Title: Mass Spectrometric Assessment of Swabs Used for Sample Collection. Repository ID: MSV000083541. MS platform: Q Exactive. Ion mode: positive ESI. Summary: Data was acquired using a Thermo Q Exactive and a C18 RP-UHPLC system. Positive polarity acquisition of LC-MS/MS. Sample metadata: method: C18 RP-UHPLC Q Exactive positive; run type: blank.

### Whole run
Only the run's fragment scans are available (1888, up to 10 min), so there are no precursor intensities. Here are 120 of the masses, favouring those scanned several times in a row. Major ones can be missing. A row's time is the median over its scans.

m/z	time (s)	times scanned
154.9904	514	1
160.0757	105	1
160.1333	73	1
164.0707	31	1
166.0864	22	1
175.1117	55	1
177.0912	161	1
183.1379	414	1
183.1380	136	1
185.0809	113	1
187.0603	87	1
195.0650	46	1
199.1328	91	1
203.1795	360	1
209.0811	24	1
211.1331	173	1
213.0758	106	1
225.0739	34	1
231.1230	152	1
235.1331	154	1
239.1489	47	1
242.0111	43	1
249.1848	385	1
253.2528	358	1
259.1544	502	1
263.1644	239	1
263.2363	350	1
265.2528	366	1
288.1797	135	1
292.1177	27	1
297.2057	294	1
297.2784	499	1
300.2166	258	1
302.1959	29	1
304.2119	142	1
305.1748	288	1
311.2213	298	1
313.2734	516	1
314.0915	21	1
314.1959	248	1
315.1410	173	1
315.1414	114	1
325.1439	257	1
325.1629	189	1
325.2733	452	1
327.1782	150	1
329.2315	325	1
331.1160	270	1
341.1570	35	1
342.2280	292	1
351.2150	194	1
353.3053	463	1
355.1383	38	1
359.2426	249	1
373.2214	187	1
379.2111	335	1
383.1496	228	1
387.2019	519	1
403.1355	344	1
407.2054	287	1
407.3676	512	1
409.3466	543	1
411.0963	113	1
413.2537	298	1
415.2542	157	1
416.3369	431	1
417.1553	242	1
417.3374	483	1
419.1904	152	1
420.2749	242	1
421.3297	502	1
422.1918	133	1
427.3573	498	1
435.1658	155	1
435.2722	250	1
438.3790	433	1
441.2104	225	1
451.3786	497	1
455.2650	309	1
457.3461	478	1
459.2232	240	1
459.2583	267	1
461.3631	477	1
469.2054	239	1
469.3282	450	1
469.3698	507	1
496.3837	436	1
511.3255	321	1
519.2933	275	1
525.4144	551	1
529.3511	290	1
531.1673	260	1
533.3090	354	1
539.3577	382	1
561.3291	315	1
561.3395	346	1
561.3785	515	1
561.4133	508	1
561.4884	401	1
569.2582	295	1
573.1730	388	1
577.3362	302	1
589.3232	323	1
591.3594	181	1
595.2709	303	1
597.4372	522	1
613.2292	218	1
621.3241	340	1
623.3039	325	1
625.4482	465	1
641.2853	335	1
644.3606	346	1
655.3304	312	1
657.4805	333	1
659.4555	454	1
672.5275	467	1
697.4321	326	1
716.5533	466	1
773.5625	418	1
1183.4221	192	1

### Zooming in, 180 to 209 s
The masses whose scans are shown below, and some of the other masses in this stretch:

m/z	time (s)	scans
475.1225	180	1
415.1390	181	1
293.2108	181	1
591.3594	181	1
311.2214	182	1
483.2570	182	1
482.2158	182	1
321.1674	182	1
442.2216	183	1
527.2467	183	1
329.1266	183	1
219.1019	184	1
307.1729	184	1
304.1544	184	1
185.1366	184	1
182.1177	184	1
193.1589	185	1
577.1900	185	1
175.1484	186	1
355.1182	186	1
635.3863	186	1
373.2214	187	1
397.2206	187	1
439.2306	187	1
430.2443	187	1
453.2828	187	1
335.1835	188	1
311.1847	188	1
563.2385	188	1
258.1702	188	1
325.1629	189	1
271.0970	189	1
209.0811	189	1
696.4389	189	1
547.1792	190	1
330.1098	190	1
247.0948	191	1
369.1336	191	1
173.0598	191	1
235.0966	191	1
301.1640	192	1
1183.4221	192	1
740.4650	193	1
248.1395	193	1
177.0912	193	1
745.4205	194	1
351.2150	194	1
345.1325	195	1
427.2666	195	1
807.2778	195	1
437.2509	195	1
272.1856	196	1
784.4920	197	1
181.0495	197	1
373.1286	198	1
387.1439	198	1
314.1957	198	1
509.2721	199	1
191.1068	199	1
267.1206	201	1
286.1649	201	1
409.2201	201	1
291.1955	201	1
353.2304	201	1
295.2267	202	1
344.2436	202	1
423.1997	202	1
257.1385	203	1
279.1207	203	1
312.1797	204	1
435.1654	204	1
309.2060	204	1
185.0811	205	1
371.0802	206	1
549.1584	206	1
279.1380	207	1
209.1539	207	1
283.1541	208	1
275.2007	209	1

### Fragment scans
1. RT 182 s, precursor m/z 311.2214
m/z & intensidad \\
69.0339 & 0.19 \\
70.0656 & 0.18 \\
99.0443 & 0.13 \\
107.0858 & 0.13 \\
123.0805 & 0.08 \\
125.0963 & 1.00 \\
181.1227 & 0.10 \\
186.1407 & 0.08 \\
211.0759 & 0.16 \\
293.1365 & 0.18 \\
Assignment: Small ions: 107.0858 C8H11+, 99.0443 C5H7O2+, 70.0656 C4H8N+, 69.0339 C4H5O+. Commonly read as 70.0656 (proline immonium), though other structures fit.

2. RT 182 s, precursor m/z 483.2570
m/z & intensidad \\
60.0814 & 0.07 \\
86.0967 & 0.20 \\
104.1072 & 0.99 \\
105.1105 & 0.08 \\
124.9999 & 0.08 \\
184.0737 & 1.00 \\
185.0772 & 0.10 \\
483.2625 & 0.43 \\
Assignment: Small ions: 104.1072 C5H14NO+, 86.0967 C5H12N+, 60.0814 C3H10N+. Commonly read as 104.1072 (choline), though other structures fit.

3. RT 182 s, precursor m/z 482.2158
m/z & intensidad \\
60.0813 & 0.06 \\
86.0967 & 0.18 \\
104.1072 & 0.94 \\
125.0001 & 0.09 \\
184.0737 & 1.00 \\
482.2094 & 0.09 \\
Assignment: Ion formula probably C20H37NO10P+.
Fragment ions:
60.0813 = C3H10N+
86.0967 = C5H12N+
104.1072 = C5H14NO+
125.0001 = C2H6O4P+
184.0737 = C5H15NO4P+

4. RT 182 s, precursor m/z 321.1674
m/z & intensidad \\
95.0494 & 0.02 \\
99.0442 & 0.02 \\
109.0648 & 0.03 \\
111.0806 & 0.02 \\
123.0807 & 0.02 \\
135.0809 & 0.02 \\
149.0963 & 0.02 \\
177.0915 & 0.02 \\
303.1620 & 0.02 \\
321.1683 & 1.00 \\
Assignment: Ion formula probably C16H26NaO5+. Another ion of the same compound would help confirm this.
Fragment ions:
95.0494 = C6H7O+
99.0442 = C5H7O2+
109.0648 = C7H9O+
111.0806 = C7H11O+
149.0963 = C10H13O+
177.0915 = C11H13O2+
321.1683 = C16H26NaO5+ (precursor)

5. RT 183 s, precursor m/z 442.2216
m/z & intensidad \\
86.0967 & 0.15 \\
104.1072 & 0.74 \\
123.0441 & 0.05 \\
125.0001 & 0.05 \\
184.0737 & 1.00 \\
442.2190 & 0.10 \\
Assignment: Ion C18H37NO9P+, likely [M+H]+ of C18H36NO9P; structure open. Likely class: Glycerophospholipids.
Fragment ions:
86.0967 = C5H12N+
104.1072 = C5H14NO+
123.0441 = C7H7O2+
125.0001 = C2H6O4P+
184.0737 = C5H15NO4P+
442.2190 = C18H37NO9P+ (precursor)

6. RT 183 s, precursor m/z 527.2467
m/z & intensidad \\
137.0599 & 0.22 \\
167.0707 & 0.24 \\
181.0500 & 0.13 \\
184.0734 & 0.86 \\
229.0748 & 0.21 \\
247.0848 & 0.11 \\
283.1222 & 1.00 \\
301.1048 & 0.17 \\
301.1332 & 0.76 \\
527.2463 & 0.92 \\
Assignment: Unassigned.

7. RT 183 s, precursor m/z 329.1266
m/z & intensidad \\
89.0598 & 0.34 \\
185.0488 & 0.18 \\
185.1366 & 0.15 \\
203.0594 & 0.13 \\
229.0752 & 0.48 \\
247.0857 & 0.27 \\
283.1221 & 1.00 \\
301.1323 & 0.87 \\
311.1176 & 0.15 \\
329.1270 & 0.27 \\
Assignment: Likely metal adduct ion.

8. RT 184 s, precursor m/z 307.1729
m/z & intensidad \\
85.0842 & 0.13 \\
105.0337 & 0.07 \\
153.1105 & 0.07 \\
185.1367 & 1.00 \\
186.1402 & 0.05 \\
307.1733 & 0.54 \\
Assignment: Tentative formulas, best first: C18H27O2S+ 0.53. If right, neutral C18H26O2S, [M+H]+. If C18H27O2S+: assigned product ions: 185.1367 C11H21S+, 105.0337 C7H5O+.

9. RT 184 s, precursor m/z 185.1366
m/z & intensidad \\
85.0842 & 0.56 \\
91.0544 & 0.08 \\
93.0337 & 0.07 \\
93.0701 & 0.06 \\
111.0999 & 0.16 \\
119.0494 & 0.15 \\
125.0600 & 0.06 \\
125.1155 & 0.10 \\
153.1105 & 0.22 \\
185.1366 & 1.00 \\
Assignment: Neutral losses: CH4O to 153.1105, C2H4O2 to 125.1155.

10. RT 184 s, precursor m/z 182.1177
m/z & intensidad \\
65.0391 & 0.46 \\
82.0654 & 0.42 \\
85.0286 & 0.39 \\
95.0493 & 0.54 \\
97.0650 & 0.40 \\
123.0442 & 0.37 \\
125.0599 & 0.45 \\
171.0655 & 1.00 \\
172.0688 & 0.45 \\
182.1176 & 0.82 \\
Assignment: Ion formula C10H16NO2+; adduct and structure open.
Fragment ions:
65.0391 = C5H5+
82.0654 = C5H8N+
85.0286 = C4H5O2+ (loss of C6H11N)
95.0493 = C6H7O+ (loss of C4H9NO)
97.0650 = C6H9O+ (loss of C4H7NO)
123.0442 = C7H7O2+ (loss of C3H9N)
125.0599 = C7H9O2+ (loss of C3H7N)
182.1176 = C10H16NO2+ (precursor)

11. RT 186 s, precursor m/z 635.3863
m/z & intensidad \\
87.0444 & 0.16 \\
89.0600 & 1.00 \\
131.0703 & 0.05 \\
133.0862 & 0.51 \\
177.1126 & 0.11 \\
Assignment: [M+H]+ of C28H58O15; probably HO-PEG14-OH, OCCOCCOCCOCCOCCOCCOCCOCCOCCOCCOCCOCCOCCOCCO or a near isomer. Likely class: Organooxygen compounds.
Possible structures for C28H58O15 [M+H]+ (probability):
HO-PEG14-OH, OCCOCCOCCOCCOCCOCCOCCOCCOCCOCCOCCOCCOCCOCCO (0.42)
something else (0.58)
Fragment ions:
87.0444 = C4H7O2+
89.0600 = C4H9O2+
131.0703 = C6H11O3+
177.1126 = C8H17O4+

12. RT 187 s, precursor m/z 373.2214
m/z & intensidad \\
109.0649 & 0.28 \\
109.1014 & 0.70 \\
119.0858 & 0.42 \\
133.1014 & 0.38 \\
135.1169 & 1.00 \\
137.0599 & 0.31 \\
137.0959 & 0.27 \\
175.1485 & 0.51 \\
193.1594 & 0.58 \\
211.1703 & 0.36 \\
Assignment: Ion C19H33O7+, likely [M+H]+ of C19H32O7; structure open. Likely class: Fatty Acyls.
Possible structures for C19H32O7 [M+H]+ (probability):
CC1=CC(=O)CC(C)(C)C1CCC(C)OC1OC(CO)C(O)C(O)C1O (0.12)
something else (0.88)
Fragment ions:
109.0649 = C7H9O+
109.1014 = C8H13+
119.0858 = C9H11+
135.1169 = C10H15+
137.0599 = C8H9O2+
137.0959 = C9H13O+
175.1485 = C13H19+
193.1594 = C13H21O+
211.1703 = C13H23O2+

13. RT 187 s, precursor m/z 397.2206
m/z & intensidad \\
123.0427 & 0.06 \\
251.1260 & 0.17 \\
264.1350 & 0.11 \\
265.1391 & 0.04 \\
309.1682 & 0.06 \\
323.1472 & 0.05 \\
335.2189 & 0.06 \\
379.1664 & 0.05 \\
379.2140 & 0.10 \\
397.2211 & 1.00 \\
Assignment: Not annotated.

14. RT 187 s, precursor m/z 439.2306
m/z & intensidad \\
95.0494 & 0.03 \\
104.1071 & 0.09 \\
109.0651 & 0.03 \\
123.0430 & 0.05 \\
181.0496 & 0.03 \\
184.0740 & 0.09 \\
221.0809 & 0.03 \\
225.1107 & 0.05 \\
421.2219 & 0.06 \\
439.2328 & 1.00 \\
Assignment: Neutral losses: H2O to 421.2219. Small ions: 109.0651 C7H9O+, 104.1071 C5H14NO+, 95.0494 C6H7O+. Commonly read as 104.1071 (choline), though other structures fit.

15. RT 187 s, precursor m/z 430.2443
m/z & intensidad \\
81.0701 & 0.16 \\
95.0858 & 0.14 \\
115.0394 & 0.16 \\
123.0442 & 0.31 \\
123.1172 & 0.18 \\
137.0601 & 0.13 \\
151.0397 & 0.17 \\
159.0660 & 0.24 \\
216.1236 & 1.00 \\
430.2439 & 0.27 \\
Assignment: Ion formula probably C21H36NO8+.
Fragment ions:
81.0701 = C6H9+
95.0858 = C7H11+
115.0394 = C5H7O3+
123.0442 = C7H7O2+
123.1172 = C9H15+
137.0601 = C8H9O2+
151.0397 = C8H7O3+
159.0660 = C7H11O4+
216.1236 = C10H18NO4+
430.2439 = C21H36NO8+ (precursor)

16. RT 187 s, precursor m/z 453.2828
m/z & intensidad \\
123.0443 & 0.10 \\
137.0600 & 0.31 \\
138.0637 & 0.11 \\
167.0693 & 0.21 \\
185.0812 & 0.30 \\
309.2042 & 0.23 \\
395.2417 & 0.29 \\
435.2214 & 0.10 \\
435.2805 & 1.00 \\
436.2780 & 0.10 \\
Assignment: Ion formula probably C23H42NaO7+. This spectrum alone may not be enough to confirm it.

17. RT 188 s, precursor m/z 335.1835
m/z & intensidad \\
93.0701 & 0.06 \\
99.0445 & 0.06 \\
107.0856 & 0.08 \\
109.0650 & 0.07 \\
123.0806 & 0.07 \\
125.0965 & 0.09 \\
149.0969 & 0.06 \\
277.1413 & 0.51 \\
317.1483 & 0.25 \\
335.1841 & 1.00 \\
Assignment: [M+Na]+ of C17H28O5; best candidate, uncertain: Arteether, CCOC1OC2OC3(C)CCC4C(C)CCC(C1C)C24OO3. A better scan would help confirm this.
Possible structures for C17H28O5 [M+Na]+ (probability):
Arteether, CCOC1OC2OC3(C)CCC4C(C)CCC(C1C)C24OO3 (0.54)
something else (0.46)
Fragment ions:
93.0701 = C7H9+
99.0445 = C5H7O2+
107.0856 = C8H11+
109.0650 = C7H9O+
149.0969 = C10H13O+
277.1413 = C14H22NaO4+ (loss of C3H6O)
335.1841 = C17H28NaO5+ (precursor)

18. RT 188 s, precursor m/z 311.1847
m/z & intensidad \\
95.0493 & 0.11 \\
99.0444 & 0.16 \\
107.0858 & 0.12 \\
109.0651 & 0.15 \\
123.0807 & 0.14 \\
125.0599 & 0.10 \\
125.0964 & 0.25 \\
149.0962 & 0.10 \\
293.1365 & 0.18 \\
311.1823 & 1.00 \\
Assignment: Small ions: 125.0599 C7H9O2+, 109.0651 C7H9O+, 107.0858 C8H11+, 99.0444 C5H7O2+, 95.0493 C6H7O+.

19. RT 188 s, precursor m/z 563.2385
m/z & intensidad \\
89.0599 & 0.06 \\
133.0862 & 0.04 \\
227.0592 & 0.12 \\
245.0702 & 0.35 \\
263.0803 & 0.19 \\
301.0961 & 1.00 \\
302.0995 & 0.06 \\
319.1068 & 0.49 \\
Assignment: Small ions: 89.0599 C4H9O2+. Tentative formulas, best first: C31H35N2O8+ 0.11.

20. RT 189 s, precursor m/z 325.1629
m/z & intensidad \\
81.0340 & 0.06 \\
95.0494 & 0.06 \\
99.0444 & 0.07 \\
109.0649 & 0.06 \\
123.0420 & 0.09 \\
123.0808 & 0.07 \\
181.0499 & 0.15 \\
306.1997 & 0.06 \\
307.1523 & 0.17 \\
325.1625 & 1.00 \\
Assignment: Ion formula probably C15H26NaO6+. A better scan would help confirm this.
Fragment ions:
81.0340 = C5H5O+
95.0494 = C6H7O+
99.0444 = C5H7O2+
109.0649 = C7H9O+
123.0420 = C5H8NaO2+
307.1523 = C15H24NaO5+ (loss of H2O)
325.1625 = C15H26NaO6+ (precursor)

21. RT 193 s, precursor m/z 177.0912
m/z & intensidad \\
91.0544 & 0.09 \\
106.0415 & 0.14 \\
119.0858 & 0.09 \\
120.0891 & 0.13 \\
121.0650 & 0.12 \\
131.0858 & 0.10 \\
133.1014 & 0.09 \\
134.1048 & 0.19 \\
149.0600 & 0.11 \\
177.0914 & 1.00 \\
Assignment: Ion formula C11H13O2+; adduct and structure open.
Fragment ions:
91.0544 = C7H7+ (loss of C4H6O2)
106.0415 = C7H6O+•
119.0858 = C9H11+ (loss of C2H2O2)
121.0650 = C8H9O+ (loss of C3H4O)
131.0858 = C10H11+ (loss of CH2O2)
149.0600 = C9H9O2+ (loss of C2H4)
177.0914 = C11H13O2+ (precursor)

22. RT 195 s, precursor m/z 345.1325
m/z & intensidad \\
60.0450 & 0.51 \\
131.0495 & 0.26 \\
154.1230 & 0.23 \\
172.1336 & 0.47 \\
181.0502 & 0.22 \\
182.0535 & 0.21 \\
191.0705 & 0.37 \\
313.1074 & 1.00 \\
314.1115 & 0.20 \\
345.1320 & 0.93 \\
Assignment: Ion formula probably C19H21O6+.
Possible structures for C19H20O6 [M+H]+ (probability):
COc1ccc(CC2(OC)Oc3cc(OC)cc(OC)c3C2=O)cc1 (0.32)
something else (0.68)
Fragment ions:
131.0495 = C9H7O+
181.0502 = C9H9O4+
191.0705 = C11H11O3+
313.1074 = C18H17O5+ (loss of CH4O)
345.1320 = C19H21O6+ (precursor)

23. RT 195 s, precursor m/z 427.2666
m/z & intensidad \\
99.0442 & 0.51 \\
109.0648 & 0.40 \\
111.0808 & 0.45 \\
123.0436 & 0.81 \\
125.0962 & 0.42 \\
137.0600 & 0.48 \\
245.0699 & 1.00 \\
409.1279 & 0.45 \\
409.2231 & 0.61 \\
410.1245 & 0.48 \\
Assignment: Small ions: 111.0808 C7H11O+, 99.0442 C5H7O2+.

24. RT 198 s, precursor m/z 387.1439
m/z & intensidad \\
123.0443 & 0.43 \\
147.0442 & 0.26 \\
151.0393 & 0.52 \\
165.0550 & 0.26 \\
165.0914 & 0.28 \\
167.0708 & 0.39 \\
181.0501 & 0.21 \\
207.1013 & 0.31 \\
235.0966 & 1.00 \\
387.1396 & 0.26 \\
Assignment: Ion formula probably C21H23O7+.
Fragment ions:
123.0443 = C7H7O2+
147.0442 = C9H7O2+
151.0393 = C8H7O3+
165.0550 = C9H9O3+
165.0914 = C10H13O2+
167.0708 = C9H11O3+
181.0501 = C9H9O4+
207.1013 = C12H15O3+
235.0966 = C13H15O4+

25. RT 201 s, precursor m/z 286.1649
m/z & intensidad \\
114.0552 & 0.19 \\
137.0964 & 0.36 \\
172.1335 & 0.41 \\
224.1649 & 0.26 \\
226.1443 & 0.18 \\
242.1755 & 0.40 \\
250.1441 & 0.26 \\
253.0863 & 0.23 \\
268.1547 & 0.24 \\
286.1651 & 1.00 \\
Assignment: Ion formula C14H24NO5+; adduct and structure open.
Fragment ions:
114.0552 = C5H8NO2+
137.0964 = C9H13O+
172.1335 = C9H18NO2+
224.1649 = C13H22NO2+ (loss of CH2O3)
226.1443 = C12H20NO3+ (loss of C2H4O2)
242.1755 = C13H24NO3+ (loss of CO2)
250.1441 = C14H20NO3+ (loss of 2 H2O)
268.1547 = C14H22NO4+ (loss of H2O)
286.1651 = C14H24NO5+ (precursor)

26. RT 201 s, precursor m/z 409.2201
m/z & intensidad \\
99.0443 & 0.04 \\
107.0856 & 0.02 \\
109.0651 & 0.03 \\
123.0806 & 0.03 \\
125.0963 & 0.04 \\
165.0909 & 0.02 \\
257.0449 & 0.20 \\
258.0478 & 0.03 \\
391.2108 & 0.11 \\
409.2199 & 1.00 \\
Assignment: Ion formula probably C20H34NaO7+. A better scan would help confirm this.
Fragment ions:
99.0443 = C5H7O2+
107.0856 = C8H11+
109.0651 = C7H9O+
165.0909 = C10H13O2+
391.2108 = C20H32NaO6+ (loss of H2O)
409.2199 = C20H34NaO7+ (precursor)

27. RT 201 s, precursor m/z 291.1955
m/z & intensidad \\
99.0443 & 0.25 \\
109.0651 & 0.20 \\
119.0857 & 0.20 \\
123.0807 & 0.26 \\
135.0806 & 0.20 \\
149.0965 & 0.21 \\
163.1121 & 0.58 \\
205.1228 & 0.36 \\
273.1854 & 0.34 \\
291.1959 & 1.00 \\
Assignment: Level 3: related to the [M+H-2H2O]+ ion of Dihydroartemisinin, CC1CCC2C(C)C(O)OC3OC4(C)CCC1C32OO4, with +C3H6 (+42.0470 Da). Ion formula C18H27O3+. The formula is firmer than the structure.
Fragment ions:
109.0651 = C7H9O+
119.0857 = C9H11+
149.0965 = C10H13O+
163.1121 = C11H15O+
273.1854 = C18H25O2+ (loss of H2O)
291.1959 = C18H27O3+ (precursor)

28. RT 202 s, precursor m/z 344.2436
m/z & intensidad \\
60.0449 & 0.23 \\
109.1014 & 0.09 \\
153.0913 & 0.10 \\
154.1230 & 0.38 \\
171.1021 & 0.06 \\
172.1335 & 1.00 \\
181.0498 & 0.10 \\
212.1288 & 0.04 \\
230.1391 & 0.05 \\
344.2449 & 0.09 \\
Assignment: Ion formula probably C18H34NO5+. Another ion of the same compound would help confirm this.
Fragment ions:
60.0449 = C2H6NO+
109.1014 = C8H13+
153.0913 = C9H13O2+
154.1230 = C9H16NO+
171.1021 = C9H15O3+
172.1335 = C9H18NO2+
181.0498 = C9H9O4+
212.1288 = C11H18NO3+
230.1391 = C11H20NO4+
344.2449 = C18H34NO5+ (precursor)

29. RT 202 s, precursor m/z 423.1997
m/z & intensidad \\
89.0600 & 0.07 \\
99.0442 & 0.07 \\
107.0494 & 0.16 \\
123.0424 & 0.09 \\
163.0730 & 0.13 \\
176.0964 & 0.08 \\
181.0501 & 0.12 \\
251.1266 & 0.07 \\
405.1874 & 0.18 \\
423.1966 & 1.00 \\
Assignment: Tentative formulas, best first: C20H32NaO8+ 0.70. If right, neutral C20H32O8, [M+Na]+. If C20H32NaO8+: assigned ions: 405.1874 C20H30NaO7+, 251.1266 C12H20NaO4+, 181.0501 C9H9O4+, 163.0730 C8H12NaO2+, 123.0424 C5H8NaO2+, 107.0494 C7H7O+, 99.0442 C5H7O2+, 89.0600 C4H9O2+.

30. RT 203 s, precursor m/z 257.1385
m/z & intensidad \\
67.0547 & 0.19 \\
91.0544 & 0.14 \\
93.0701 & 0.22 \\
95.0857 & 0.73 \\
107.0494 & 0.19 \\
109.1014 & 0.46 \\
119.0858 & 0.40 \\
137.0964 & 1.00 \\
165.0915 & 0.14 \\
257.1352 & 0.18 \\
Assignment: Ion formula C13H21O5+; adduct and structure open.
Fragment ions:
67.0547 = C5H7+
91.0544 = C7H7+
93.0701 = C7H9+
95.0857 = C7H11+
107.0494 = C7H7O+
109.1014 = C8H13+
119.0858 = C9H11+
137.0964 = C9H13O+
165.0915 = C10H13O2+ (loss of C3H8O3)

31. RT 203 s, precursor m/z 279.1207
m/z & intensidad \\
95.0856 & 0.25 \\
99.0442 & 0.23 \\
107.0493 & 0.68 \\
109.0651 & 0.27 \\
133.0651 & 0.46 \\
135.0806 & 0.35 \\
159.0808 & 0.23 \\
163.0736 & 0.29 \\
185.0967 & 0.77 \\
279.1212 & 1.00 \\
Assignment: Ion C13H20NaO5+, likely [M+Na]+ of C13H20O5; structure open.
Fragment ions:
95.0856 = C7H11+
99.0442 = C5H7O2+
107.0493 = C7H7O+
109.0651 = C7H9O+
133.0651 = C9H9O+
159.0808 = C11H11O+
163.0736 = C8H12NaO2+
185.0967 = C13H13O+
279.1212 = C13H20NaO5+ (precursor)

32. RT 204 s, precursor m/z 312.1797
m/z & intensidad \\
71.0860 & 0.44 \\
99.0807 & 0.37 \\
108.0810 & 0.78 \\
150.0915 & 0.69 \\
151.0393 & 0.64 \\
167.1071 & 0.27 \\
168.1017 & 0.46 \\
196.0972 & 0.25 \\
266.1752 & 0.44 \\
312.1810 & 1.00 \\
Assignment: Ion formula probably C16H26NO5+.
Fragment ions:
71.0860 = C5H11+
99.0807 = C6H11O+
108.0810 = C7H10N+
150.0915 = C9H12NO+
151.0393 = C8H7O3+
167.1071 = C10H15O2+
168.1017 = C9H14NO2+
196.0972 = C10H14NO3+
266.1752 = C15H24NO3+ (loss of CH2O2)
312.1810 = C16H26NO5+ (precursor)

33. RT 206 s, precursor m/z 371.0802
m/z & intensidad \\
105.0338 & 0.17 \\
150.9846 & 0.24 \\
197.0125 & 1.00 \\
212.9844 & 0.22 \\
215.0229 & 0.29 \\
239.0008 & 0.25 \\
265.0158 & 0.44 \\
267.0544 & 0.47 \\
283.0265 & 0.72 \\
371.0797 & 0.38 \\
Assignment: Tentative formulas, best first: C16H19O8S+ 0.26.

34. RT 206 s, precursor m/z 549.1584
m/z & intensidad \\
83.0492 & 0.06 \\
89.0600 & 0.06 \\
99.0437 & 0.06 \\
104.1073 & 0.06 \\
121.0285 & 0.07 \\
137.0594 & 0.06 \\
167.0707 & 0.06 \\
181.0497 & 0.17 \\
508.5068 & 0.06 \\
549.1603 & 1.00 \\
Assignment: Ion formula probably C24H30NaO13+. A better scan would help confirm this.
Fragment ions:
83.0492 = C5H7O+
89.0600 = C4H9O2+
99.0437 = C5H7O2+
121.0285 = C7H5O2+
137.0594 = C8H9O2+
167.0707 = C9H11O3+
181.0497 = C9H9O4+
549.1603 = C24H30NaO13+ (precursor)

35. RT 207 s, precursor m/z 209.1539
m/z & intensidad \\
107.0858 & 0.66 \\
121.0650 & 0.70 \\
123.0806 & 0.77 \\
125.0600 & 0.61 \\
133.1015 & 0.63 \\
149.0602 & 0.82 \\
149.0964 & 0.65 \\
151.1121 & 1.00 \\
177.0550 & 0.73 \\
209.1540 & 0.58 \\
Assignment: Ion C13H21O2+, likely [M+H]+ of C13H20O2; structure open.
Fragment ions:
107.0858 = C8H11+
121.0650 = C8H9O+ (loss of C5H12O)
125.0600 = C7H9O2+ (loss of C6H12)
149.0964 = C10H13O+ (loss of C3H8O)
151.1121 = C10H15O+ (loss of C3H6O)
209.1540 = C13H21O2+ (precursor)

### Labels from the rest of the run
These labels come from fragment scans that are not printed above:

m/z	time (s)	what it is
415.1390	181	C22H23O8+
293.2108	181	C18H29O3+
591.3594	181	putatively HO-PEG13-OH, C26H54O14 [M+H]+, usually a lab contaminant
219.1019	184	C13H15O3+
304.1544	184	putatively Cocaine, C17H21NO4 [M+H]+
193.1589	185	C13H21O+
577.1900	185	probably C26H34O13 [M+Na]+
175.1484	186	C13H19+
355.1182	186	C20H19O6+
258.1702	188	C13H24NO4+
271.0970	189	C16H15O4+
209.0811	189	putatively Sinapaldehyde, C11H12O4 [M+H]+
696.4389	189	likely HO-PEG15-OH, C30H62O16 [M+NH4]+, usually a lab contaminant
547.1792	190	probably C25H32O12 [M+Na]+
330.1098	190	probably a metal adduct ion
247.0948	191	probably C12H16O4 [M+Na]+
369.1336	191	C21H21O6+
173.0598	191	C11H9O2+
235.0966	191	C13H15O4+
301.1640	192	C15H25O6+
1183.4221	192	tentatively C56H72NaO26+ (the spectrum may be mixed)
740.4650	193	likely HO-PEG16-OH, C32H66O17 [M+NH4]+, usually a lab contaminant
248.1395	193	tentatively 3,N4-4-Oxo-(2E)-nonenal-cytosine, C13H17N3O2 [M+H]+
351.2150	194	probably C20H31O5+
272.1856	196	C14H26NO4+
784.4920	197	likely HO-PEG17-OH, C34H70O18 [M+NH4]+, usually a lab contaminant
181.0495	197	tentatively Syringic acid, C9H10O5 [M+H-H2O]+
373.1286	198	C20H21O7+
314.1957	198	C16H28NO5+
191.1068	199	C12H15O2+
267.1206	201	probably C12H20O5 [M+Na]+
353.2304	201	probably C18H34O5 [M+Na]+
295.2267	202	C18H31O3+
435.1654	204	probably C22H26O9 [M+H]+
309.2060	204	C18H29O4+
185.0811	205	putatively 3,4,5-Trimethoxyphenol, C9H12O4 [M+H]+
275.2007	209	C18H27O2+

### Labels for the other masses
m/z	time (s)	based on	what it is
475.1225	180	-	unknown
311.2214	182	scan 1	unknown
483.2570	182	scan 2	unknown
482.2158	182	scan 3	tentatively C20H37NO10P+
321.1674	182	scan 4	tentatively C16H26NaO5+
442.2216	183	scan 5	probably C18H36NO9P [M+H]+
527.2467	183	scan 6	unknown
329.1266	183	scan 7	probably a metal adduct ion
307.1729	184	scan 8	unknown
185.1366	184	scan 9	unknown
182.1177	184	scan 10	C10H16NO2+
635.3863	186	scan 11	likely HO-PEG14-OH or an isomer, C28H58O15 [M+H]+, usually a lab contaminant
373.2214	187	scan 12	probably C19H32O7 [M+H]+
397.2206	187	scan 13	unknown
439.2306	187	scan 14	unknown
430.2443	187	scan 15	tentatively C21H36NO8+
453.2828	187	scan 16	tentatively C23H42NaO7+
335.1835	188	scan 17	tentatively Arteether, C17H28O5 [M+Na]+
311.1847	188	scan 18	unknown
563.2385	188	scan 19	unknown
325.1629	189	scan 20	tentatively C15H26NaO6+
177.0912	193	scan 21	C11H13O2+
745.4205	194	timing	probably [M+Na]+ of the molecule that gives 740.4650 (likely HO-PEG16-OH), usually a lab contaminant
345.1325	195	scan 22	tentatively C19H21O6+
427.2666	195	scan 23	unknown
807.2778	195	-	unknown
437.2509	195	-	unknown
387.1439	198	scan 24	tentatively C21H23O7+
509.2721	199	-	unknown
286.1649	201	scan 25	C14H24NO5+
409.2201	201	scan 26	tentatively C20H34NaO7+
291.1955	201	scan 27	C18H27O3+
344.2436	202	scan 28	tentatively C18H34NO5+
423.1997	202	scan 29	unknown
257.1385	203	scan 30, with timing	probably [M+H]+ of the molecule that gives 279.1207 (C13H20O5)
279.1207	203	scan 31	probably C13H20O5 [M+Na]+
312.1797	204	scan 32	tentatively C16H26NO5+
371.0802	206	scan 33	unknown
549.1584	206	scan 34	tentatively C24H30NaO13+
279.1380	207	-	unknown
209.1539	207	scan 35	probably C13H20O2 [M+H]+
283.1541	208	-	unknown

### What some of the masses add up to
- At 193 s, 2 masses probably come from one molecule, likely HO-PEG16-OH (C32H66O17), usually a lab contaminant: 740.4650 [M+NH4]+ and 745.4205 [M+Na]+.
- At 203 s, 2 masses probably come from one molecule, C13H20O5: 279.1207 [M+Na]+ and 257.1385 [M+H]+.